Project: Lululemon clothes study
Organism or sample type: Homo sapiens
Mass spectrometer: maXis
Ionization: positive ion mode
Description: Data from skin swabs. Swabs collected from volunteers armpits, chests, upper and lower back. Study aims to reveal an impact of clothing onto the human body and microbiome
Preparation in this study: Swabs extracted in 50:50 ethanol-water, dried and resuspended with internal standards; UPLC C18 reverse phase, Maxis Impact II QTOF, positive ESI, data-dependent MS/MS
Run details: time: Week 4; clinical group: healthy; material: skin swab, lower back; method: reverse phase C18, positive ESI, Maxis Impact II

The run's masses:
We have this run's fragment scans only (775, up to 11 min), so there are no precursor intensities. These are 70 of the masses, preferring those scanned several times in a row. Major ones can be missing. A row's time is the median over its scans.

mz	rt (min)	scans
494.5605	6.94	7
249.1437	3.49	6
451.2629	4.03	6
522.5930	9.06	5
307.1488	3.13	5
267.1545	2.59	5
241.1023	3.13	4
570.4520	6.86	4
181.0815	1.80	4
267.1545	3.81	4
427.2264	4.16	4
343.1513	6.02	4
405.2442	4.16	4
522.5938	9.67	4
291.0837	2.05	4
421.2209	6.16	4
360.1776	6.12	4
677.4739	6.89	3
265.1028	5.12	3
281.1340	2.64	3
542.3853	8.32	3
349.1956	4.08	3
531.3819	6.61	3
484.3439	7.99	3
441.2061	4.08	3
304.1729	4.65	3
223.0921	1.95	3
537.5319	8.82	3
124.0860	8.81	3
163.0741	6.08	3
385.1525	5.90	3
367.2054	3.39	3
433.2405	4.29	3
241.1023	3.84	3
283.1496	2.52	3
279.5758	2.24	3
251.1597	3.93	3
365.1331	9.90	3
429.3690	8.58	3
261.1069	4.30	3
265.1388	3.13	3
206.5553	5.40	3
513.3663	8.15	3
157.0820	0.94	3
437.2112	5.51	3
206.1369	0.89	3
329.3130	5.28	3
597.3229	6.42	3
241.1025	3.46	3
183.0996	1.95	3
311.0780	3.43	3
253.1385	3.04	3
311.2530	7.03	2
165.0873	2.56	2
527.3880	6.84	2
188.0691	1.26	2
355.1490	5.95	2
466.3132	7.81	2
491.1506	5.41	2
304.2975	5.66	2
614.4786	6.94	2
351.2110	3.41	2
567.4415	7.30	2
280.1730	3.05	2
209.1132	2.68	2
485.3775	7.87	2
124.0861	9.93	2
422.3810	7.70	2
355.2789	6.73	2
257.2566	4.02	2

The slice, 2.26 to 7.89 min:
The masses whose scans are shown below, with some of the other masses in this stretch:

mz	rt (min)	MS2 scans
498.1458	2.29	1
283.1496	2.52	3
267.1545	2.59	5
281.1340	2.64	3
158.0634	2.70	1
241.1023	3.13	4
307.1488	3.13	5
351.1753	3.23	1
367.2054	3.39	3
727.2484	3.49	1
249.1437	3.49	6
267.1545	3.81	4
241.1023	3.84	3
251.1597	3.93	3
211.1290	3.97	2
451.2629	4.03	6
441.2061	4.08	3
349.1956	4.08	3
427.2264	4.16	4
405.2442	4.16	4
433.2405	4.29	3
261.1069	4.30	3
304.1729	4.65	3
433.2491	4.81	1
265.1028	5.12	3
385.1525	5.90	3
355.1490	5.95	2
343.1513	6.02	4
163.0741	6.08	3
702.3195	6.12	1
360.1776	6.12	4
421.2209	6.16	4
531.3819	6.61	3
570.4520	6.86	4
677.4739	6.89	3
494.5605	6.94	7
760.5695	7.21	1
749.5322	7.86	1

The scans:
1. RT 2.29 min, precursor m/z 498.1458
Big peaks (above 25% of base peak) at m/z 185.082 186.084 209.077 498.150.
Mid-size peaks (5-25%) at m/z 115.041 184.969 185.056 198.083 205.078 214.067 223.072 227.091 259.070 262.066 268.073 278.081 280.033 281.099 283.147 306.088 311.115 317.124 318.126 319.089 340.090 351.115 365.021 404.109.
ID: Formula: undetermined. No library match.

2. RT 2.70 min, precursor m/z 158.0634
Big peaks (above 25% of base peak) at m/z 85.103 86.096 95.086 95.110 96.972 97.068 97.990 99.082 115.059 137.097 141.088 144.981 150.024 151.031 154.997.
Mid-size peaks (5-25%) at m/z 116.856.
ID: Losses from the precursor: HNCO to 115.059. Fragments with one fitting formula: 95.086 C7H11+, 86.096 C5H12N+. Formula: undetermined. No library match.

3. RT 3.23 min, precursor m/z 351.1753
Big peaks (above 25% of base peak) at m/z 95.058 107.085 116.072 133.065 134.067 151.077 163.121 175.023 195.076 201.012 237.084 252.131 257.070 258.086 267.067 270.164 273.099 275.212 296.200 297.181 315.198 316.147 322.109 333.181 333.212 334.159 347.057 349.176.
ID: Losses from the precursor: HCl to 315.198. Fragments with one fitting formula: 116.072 C5H10NO2+. Formula: undetermined. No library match.

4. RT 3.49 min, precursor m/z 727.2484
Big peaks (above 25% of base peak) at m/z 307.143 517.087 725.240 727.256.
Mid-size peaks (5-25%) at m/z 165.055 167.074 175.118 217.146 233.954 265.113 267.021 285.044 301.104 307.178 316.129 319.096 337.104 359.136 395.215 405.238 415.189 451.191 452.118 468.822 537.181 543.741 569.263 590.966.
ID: Best ion formula, uncertain: C35H44NaO15+. This ion alone may not settle the call.
Annotated peaks: 165.055: C9H9O3+; 217.146: C11H21O4+; 307.178: C14H27O7+; 359.136: C16H23O9+; 727.256: precursor

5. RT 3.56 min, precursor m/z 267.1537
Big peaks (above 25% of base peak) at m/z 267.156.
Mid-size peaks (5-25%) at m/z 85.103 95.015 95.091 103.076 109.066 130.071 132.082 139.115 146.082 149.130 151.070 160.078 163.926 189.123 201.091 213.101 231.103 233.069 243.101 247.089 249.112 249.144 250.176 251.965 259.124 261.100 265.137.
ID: Losses from the precursor: H2O to 249.144. Fragments with one fitting formula: 85.103 C6H13+. Formula: undetermined. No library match.

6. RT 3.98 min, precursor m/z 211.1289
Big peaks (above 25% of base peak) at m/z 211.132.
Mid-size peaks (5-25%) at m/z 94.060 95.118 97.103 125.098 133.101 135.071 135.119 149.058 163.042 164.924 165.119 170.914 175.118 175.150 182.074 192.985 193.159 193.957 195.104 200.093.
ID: Best ion formula, uncertain: C10H20NaO3+. This ion alone may not settle the call.

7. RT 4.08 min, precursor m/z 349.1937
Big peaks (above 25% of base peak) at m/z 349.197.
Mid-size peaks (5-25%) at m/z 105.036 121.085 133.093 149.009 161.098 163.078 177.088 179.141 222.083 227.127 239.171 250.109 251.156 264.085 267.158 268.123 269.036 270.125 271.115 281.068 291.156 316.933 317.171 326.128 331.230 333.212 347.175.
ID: Best ion formula, uncertain: C18H30NaO5+. This ion alone may not settle the call.

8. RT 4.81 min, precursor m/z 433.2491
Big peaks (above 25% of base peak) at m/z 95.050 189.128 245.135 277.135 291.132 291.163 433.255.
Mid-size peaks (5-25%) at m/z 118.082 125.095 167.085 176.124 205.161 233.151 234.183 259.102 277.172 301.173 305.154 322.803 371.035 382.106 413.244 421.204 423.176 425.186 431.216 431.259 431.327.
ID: Losses from the precursor: HF to 413.244. Formula candidates: C27H33N2O3+ 0.25. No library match.

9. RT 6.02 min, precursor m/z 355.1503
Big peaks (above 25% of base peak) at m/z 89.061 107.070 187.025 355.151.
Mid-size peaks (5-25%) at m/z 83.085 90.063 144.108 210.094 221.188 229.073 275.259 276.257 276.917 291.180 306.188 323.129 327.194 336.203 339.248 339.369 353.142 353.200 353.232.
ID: Fragments with one fitting formula: 107.070 C4H11O3+, 89.061 C4H9O2+, 83.085 C6H11+. Formula: undetermined. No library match.

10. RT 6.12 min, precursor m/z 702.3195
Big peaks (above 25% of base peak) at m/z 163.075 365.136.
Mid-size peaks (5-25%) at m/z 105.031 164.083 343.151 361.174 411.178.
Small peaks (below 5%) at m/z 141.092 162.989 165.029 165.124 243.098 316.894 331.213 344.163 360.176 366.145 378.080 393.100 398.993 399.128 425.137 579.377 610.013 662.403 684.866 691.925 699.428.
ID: Tentatively Di(propylene glycol) dibenzoate, CC(COCC(C)OC(=O)c1ccccc1)OC(=O)c1ccccc1 (C20H22O5, [2M+NH4]+). This ion alone may not settle the call.
Annotated peaks: 163.075: C10H11O2+; 344.163: C23H22NO2+; 411.178: C24H27O6+

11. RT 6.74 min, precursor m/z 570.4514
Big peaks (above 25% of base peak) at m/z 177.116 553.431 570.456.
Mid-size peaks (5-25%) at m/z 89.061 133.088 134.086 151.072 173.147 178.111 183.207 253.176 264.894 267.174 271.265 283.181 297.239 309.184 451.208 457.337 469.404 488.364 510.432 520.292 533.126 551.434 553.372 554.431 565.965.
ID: Best ion formula, uncertain: C29H64NO9+. A better scan would help confirm this.

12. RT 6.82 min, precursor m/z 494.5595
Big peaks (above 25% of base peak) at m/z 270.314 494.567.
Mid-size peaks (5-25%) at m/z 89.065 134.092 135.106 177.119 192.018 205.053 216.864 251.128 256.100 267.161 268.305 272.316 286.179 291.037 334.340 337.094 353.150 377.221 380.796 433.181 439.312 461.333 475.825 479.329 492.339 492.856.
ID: Best ion formula, uncertain: C34H72N+. A better scan would help confirm this. Much of the strong signal is not assigned to this ion.

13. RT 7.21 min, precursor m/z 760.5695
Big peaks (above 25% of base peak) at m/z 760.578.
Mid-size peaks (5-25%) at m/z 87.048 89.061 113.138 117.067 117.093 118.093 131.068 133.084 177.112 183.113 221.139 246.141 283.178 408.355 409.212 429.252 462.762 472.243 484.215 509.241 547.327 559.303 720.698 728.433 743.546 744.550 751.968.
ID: Best ion formula, uncertain: C38H82NO13+. A better scan would help confirm this.

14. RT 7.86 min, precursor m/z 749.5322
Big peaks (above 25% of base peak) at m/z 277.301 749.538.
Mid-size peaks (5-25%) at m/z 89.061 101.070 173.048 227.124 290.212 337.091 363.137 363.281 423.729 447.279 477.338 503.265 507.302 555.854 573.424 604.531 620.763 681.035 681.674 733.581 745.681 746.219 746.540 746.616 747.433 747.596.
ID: Fragments with one fitting formula: 101.070 C4H9N2O+, 89.061 C4H9O2+. Formula: undetermined. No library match.

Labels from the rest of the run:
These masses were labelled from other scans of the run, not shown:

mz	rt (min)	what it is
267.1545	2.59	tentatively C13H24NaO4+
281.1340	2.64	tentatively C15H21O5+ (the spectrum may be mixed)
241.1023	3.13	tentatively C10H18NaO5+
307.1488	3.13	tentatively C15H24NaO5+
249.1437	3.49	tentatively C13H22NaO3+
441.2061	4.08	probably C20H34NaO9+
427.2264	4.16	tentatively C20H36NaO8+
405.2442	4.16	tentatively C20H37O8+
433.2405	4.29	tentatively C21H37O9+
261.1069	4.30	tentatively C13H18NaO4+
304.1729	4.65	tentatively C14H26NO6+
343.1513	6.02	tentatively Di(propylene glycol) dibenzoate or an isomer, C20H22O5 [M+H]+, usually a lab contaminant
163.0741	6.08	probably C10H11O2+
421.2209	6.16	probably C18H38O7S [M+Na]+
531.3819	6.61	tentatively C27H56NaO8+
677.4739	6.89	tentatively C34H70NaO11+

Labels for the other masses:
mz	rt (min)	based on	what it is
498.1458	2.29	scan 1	not assigned
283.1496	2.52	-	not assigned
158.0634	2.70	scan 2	not assigned
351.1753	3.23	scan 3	not assigned
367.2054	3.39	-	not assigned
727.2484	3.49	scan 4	tentatively C35H44NaO15+
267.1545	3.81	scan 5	not assigned
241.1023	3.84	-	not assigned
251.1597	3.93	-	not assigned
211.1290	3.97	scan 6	tentatively C10H20NaO3+
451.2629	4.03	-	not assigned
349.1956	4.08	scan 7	tentatively C18H30NaO5+
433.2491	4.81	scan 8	not assigned
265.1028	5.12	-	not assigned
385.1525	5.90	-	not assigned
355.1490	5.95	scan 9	not assigned
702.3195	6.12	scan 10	tentatively Di(propylene glycol) dibenzoate, C20H22O5 [2M+NH4]+, usually a lab contaminant
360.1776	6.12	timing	probably [M+NH4]+ of the molecule that gives 702.3195 (tentatively Di(propylene glycol) dibenzoate), usually a lab contaminant
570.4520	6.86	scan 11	tentatively C29H64NO9+, in a PEG-type series, so probably a contaminant
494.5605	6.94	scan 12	tentatively C34H72N+ (the spectrum may be mixed)
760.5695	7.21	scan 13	tentatively C38H82NO13+
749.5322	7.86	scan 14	not assigned

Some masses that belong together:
- At 6.12 min, 2 masses probably come from one molecule, tentatively Di(propylene glycol) dibenzoate (C20H22O5), usually a lab contaminant: 702.3195 [2M+NH4]+ and 360.1776 [M+NH4]+.